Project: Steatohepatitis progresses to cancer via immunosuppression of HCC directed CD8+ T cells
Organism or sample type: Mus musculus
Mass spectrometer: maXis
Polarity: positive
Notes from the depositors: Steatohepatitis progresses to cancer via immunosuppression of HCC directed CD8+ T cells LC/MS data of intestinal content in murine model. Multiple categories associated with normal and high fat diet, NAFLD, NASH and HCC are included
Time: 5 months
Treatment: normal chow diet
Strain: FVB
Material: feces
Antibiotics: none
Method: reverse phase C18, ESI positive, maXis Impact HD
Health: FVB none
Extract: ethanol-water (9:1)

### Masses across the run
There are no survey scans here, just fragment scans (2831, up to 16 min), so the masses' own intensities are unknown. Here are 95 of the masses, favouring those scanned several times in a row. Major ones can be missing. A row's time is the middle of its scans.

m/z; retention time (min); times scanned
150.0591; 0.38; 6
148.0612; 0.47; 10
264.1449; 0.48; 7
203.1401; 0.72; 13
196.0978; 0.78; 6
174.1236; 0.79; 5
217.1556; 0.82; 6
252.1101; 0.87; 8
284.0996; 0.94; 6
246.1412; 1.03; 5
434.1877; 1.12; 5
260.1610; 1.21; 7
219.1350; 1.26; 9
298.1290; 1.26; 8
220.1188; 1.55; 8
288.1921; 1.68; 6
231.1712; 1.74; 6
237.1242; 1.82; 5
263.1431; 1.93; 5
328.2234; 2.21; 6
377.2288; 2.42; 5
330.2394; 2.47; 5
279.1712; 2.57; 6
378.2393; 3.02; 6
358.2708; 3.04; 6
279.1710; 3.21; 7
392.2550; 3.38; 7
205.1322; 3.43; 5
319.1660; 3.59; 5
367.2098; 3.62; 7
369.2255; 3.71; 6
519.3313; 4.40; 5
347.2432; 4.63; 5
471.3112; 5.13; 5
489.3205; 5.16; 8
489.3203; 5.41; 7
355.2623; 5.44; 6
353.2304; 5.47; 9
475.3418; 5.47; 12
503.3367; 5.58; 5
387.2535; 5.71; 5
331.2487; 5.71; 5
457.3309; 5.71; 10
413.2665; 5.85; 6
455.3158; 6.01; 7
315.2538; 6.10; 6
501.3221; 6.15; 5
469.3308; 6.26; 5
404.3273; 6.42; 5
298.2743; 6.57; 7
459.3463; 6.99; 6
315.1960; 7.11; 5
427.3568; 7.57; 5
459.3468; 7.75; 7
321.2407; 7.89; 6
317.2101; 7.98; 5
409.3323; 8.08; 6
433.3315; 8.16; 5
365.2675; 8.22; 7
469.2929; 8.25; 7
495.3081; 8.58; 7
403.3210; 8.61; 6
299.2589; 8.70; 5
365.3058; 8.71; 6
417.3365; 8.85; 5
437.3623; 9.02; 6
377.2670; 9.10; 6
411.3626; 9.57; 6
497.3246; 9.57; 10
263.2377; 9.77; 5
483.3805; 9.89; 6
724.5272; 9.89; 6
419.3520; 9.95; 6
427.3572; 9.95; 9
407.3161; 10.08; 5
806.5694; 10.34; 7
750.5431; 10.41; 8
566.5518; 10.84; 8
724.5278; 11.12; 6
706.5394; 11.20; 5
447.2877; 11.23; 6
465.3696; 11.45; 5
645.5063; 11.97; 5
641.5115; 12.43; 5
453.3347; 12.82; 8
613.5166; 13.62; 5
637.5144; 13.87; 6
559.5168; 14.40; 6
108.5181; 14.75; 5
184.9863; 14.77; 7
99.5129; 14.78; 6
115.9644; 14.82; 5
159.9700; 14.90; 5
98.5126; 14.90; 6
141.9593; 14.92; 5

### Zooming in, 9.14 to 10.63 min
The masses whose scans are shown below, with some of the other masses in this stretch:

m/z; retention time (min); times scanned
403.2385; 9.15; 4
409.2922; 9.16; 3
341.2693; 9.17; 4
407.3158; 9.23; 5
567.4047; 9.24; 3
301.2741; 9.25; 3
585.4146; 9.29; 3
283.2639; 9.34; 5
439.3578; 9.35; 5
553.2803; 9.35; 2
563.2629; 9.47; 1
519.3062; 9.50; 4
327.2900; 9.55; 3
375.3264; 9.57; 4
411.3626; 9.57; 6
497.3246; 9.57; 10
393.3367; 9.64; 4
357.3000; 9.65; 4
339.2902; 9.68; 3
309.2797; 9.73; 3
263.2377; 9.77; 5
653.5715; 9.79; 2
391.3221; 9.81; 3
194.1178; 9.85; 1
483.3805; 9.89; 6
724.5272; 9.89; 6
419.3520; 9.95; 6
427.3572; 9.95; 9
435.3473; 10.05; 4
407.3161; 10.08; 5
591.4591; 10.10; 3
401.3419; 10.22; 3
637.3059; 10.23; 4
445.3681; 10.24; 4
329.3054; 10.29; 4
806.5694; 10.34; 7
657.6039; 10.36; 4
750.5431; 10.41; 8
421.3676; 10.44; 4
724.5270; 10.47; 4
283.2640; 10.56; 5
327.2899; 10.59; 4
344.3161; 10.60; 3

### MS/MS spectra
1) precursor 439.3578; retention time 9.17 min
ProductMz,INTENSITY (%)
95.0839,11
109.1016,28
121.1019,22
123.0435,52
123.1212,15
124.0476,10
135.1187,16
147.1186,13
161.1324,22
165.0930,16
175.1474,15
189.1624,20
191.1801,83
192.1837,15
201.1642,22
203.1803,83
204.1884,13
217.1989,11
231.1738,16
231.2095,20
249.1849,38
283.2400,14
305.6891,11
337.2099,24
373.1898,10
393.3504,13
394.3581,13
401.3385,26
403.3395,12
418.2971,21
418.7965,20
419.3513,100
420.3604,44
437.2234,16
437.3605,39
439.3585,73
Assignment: Ion formula C30H47O2+; adduct and structure open.

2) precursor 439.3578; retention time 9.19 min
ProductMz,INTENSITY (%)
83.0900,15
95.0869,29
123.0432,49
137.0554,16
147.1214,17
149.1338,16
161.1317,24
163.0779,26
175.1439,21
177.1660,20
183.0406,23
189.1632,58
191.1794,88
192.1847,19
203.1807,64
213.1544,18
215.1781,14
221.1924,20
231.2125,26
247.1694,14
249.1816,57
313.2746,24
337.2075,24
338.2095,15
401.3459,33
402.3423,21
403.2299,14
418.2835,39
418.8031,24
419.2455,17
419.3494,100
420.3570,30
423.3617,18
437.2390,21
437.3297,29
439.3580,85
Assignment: Ion formula C30H47O2+; adduct and structure open. Some main peaks are unassigned, so the spectrum may be mixed.

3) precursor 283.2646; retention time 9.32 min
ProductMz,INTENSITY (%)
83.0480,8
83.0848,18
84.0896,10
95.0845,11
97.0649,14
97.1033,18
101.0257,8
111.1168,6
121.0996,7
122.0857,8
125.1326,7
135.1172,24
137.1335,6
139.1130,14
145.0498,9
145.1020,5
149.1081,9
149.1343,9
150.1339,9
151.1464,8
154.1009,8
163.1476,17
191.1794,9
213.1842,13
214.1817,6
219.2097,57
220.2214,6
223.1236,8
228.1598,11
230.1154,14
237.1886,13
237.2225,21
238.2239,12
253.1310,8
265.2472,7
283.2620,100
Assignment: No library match. Formula: undetermined. Mass differences fit C2H6O to 237.2225. By mass alone: 139.1130 C9H15O+, 137.1335 C10H17+, 125.1326 C9H17+, 111.1168 C8H15+.

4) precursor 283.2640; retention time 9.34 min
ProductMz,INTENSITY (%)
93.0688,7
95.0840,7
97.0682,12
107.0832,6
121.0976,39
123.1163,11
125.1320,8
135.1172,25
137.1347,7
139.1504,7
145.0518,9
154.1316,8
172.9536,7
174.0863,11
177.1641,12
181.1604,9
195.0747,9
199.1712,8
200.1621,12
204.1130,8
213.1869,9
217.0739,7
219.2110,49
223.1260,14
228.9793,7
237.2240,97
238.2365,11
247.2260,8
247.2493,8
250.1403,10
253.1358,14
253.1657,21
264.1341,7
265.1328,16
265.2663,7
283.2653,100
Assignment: Best ion formula, uncertain: C18H35O2+. Some main peaks are unassigned, so the spectrum may be mixed.

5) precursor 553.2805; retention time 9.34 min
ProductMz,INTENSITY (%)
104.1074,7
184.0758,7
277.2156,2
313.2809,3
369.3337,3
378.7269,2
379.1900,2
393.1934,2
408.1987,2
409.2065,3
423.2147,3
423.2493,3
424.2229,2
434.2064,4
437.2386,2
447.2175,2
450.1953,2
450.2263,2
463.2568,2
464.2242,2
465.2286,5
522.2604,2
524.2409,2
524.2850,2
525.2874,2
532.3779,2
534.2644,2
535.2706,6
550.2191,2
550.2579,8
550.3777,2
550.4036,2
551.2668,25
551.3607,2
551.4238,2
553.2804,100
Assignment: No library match. Candidate ion formulas, none certain: C31H36F3N4O2+, score 0.14. Mass differences fit H2O to 535.2706. By mass alone: 104.1074 C5H14NO+. Possible markers: 104.1074 (choline).

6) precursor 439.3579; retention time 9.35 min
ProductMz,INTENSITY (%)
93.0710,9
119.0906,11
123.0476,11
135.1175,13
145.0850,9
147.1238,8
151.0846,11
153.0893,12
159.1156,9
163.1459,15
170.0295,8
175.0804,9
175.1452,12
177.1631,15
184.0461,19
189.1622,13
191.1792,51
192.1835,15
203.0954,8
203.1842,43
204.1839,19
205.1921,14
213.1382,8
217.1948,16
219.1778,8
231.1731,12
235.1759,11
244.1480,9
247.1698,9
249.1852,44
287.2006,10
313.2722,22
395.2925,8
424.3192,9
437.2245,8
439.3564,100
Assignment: Ion formula C30H47O2+; adduct and structure open.

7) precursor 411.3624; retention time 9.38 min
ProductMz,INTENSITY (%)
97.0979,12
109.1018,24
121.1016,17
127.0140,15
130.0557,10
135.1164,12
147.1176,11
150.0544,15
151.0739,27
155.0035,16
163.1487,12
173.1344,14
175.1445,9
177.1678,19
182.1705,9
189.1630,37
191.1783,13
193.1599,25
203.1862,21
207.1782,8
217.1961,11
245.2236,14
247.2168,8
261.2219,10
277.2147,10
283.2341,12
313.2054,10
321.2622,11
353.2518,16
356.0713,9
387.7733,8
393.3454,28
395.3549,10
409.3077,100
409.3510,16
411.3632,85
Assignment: Best ion formula, uncertain: C29H47O+. A better scan would help confirm this.

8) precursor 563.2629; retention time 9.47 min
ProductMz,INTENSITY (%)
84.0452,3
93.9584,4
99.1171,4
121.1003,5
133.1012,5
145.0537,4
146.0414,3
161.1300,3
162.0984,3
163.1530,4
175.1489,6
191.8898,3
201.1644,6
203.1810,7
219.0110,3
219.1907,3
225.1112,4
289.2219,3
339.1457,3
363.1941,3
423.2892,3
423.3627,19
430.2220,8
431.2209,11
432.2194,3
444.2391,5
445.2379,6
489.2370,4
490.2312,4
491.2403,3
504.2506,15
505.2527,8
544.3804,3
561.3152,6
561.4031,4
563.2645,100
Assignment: Best ion formula, uncertain: C31H40NaO8+.

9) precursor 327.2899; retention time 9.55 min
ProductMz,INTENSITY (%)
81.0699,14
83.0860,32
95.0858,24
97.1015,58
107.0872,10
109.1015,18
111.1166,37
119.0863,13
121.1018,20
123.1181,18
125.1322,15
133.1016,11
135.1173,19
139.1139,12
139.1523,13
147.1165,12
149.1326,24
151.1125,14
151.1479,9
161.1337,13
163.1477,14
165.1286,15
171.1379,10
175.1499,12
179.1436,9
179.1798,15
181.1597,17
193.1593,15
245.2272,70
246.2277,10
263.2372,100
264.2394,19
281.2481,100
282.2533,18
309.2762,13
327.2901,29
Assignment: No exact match. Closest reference: FA 18:2 ethyl ester ([M+H]+ 309.2788), shifted by +18.0106 (+H2O). That gives C20H39O3+. Likely change: water added: a hydrated form, or a less dehydrated ion of the same compound. Treat the relationship as a lead only.
Assigned peaks: 81.0699 C6H9+; 83.0860 C6H11+; 95.0858 C7H11+; 97.1015 C7H13+; 109.1015 C8H13+; 111.1166 C8H15+; 119.0863 C9H11+; 121.1018 C9H13+; 123.1181 C9H15+; 125.1322 C9H17+; 133.1016 C10H13+; 135.1173 C10H15+; 149.1326 C11H17+; 151.1125 C10H15O+; 151.1479 C11H19+; 161.1337 C12H17+; 165.1286 C11H17O+; 171.1379 C10H19O2+; 175.1499 C13H19+; 179.1436 C12H19O+; 179.1798 C13H23+; 181.1597 C12H21O+; 245.2272 C18H29+; 263.2372 C18H31O+; 281.2481 C18H33O2+ (C2H6O lost); 327.2901 C20H39O3+ (precursor)

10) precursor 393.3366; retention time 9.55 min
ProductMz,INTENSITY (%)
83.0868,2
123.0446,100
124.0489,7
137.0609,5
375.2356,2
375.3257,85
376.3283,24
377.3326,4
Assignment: C25H45O3+; most likely C25H44O3 as [M+H]+. No structure assigned.
Assigned peaks: 123.0446 C7H7O2+; 137.0609 C8H9O2+; 375.3257 C25H43O2+ (H2O lost)

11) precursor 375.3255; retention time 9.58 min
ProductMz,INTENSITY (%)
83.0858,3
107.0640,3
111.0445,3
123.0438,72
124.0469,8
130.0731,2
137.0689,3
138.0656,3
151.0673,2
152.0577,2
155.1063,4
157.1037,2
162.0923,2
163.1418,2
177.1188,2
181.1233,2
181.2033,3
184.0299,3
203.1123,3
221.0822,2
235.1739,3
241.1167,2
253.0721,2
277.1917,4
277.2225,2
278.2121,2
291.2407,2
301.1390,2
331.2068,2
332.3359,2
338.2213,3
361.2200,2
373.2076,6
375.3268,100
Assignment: Elutes with scan 10, and together they fit one molecule, C25H44O3, as [M+H]+ there and [M+H-H2O]+ here. So this ion is probably C25H43O2+.
Chance of each structure for C25H42O2 [M+H]+: octadecyl benzoate, CCCCCCCCCCCCCCCCCCOC(=O)c1ccccc1 0.07; 16-methylheptadecyl benzoate, CC(C)CCCCCCCCCCCCCCCOC(=O)c1ccccc1 0.05; something else 0.88
Assigned peaks: 83.0858 C6H11+; 123.0438 C7H7O2+; 375.3268 C25H43O2+ (precursor)

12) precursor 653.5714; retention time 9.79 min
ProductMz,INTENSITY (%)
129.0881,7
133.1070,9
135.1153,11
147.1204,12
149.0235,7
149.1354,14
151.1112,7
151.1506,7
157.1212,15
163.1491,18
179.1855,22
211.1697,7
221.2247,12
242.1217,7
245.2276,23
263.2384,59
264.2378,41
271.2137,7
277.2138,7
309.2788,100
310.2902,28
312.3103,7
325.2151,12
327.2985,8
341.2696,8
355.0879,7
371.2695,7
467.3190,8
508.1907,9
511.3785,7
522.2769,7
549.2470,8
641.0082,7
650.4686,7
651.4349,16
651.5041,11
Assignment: Best ion formula, uncertain: C40H77O6+.
Assigned peaks: 149.0235 C8H5O3+; 163.1491 C12H19+; 211.1697 C13H23O2+; 245.2276 C18H29+; 263.2384 C18H31O+; 309.2788 C20H37O2+; 341.2696 C20H37O4+

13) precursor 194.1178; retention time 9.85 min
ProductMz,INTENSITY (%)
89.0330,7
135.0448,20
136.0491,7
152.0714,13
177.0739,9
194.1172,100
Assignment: Ion formula C11H16NO2+; adduct and structure open.
Assigned peaks: 135.0448 C8H7O2+ (C3H9N lost); 152.0714 C8H10NO2+ (C3H6 lost); 194.1172 C11H16NO2+ (precursor)

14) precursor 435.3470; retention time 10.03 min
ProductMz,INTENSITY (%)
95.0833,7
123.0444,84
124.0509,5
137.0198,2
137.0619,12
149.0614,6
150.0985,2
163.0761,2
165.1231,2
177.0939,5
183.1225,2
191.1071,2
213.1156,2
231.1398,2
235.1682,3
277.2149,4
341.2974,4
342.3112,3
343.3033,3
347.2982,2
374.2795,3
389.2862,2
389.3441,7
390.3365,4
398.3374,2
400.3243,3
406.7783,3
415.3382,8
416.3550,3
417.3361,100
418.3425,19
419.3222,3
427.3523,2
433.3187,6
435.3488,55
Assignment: C27H47O4+; most likely C27H46O4 as [M+H]+. No structure assigned.
Assigned peaks: 123.0444 C7H7O2+; 389.3441 C26H45O2+ (CH2O2 lost); 417.3361 C27H45O3+ (H2O lost); 435.3488 C27H47O4+ (precursor)

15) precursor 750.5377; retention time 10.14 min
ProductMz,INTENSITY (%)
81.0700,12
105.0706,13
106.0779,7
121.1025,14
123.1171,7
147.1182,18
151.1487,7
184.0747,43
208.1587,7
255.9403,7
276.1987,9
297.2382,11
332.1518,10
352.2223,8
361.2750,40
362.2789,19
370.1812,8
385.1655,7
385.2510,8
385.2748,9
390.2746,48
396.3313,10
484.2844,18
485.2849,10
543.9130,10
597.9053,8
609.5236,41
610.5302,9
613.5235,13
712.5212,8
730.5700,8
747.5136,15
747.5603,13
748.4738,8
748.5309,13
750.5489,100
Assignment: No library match. Formula: undetermined. Mass differences fit C2H8NO4P to 609.5236. By mass alone: 151.1487 C11H19+, 147.1182 C11H15+, 123.1171 C9H15+, 121.1025 C9H13+, 105.0706 C8H9+, 81.0700 C6H9+.

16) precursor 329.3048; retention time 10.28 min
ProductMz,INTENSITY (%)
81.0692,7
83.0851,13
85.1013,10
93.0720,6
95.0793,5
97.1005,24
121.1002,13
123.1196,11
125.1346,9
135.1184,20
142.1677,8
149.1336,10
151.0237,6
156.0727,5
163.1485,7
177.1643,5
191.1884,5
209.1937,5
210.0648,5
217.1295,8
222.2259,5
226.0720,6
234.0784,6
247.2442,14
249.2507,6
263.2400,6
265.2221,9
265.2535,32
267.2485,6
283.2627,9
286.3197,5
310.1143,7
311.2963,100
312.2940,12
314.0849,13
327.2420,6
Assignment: Ion formula C20H41O3+; adduct and structure open. Class: Fatty Acyls.
Chance of each structure for C20H40O3 [M+H]+: Glycol stearate, CCCCCCCCCCCCCCCCCC(=O)OCCO 0.20; omega-hydroxy-3,7,11,15-tetramethyl-hexadecanoate, CC(CO)CCCC(C)CCCC(C)CCCC(C)CC(=O)O 0.09; ethyl 12-hydroxyoctadecanoate, CCCCCCC(O)CCCCCCCCCCC(=O)OCC 0.08; 15-hydroxyicosanoic acid, CCCCCC(O)CCCCCCCCCCCCCC(=O)O 0.05; something else 0.58
Assigned peaks: 83.0851 C6H11+; 85.1013 C6H13+; 135.1184 C10H15+; 149.1336 C11H17+; 163.1485 C12H19+; 177.1643 C13H21+; 247.2442 C18H31+; 265.2535 C18H33O+; 311.2963 C20H39O2+ (H2O lost)

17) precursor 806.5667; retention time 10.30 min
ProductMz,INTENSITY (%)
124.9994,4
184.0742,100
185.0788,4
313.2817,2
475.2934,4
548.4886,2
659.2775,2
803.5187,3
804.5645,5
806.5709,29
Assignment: PC 38:6, C46H80NO8P, [M+H]+; phosphatidylcholine by its class-specific fragments.
Assigned peaks: 184.0742 C5H15NO4P+; 806.5709 C46H81NO8P+ (precursor)

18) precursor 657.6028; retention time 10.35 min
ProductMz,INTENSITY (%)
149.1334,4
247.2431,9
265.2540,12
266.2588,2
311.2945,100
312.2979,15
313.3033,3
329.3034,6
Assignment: Ion formula C40H81O6+; adduct and structure open. Class: Fatty Acyls.
Assigned peaks: 149.1334 C11H17+; 247.2431 C18H31+; 265.2540 C18H33O+; 311.2945 C20H39O2+

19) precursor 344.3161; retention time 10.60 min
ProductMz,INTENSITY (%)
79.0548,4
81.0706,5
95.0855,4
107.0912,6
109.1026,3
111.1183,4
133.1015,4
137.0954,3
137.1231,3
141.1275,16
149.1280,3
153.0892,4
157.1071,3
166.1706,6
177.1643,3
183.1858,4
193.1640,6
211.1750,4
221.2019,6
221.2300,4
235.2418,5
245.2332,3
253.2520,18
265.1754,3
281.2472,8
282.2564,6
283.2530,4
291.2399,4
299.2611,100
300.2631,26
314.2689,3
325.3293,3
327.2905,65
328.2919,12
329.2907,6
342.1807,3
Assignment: C20H42NO3+; most likely C20H38O3 as [M+NH4]+. No structure assigned. Class: Fatty Acyls.
Chance of each structure for C20H38O3 [M+NH4]+: ethyl 10-oxooctadecanoate, CCCCCCCCC(=O)CCCCCCCCC(=O)OCC 0.15; something else 0.85
Assigned peaks: 79.0548 C6H7+; 81.0706 C6H9+; 133.1015 C10H13+; 141.1275 C9H17O+; 235.2418 C17H31+; 299.2611 C18H35O3+ (C2H7N lost); 327.2905 C20H39O3+ (NH3 lost)

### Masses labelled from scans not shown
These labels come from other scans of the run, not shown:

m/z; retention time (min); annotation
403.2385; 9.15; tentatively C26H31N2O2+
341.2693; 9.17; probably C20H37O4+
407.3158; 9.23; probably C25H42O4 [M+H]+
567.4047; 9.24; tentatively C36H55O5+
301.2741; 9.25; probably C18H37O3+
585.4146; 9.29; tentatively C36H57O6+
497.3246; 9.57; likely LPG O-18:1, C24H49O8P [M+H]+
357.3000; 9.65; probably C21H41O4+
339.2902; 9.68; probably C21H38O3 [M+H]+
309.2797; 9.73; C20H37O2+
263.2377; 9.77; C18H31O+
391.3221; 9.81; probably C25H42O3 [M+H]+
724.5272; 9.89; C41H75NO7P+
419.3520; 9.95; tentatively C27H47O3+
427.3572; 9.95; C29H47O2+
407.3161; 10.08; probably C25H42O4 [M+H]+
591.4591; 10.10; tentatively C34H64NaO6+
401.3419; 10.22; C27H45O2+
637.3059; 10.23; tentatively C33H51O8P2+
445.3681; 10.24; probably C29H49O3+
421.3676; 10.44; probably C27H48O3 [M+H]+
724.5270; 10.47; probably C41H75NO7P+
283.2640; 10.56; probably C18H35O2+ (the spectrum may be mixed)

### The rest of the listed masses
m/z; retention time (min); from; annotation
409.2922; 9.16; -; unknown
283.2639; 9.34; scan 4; tentatively C18H35O2+ (the spectrum may be mixed)
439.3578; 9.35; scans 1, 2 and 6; probably C30H47O2+
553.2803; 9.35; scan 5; unknown
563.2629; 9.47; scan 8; tentatively C31H40NaO8+
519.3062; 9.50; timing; probably [M+Na]+ of the molecule that gives 497.3246 (likely LPG O-18:1)
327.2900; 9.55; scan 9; C20H39O3+
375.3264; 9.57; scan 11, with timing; probably [M+H-H2O]+ of the molecule that gives 393.3367 (C25H44O3)
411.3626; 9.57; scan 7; tentatively C29H47O+
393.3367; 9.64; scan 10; probably C25H44O3 [M+H]+
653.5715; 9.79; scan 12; tentatively C40H77O6+
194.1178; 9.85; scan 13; C11H16NO2+
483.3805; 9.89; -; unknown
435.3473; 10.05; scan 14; probably C27H46O4 [M+H]+
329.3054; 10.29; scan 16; C20H41O3+
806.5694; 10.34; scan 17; PC 38:6, C46H80NO8P [M+H]+
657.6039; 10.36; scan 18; C40H81O6+
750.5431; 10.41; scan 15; unknown
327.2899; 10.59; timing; probably [M+H]+ of the molecule that gives 344.3161 (C20H38O3)
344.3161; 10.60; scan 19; probably C20H38O3 [M+NH4]+

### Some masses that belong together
- At 9.57 min, 2 masses probably come from one molecule, likely LPG O-18:1 (C24H49O8P): 497.3246 [M+H]+ and 519.3062 [M+Na]+.
- At 9.64 min, 2 masses probably come from one molecule, C25H44O3: 393.3367 [M+H]+ and 375.3264 [M+H-H2O]+.
- At 10.60 min, 2 masses probably come from one molecule, C20H38O3: 344.3161 [M+NH4]+ and 327.2899 [M+H]+.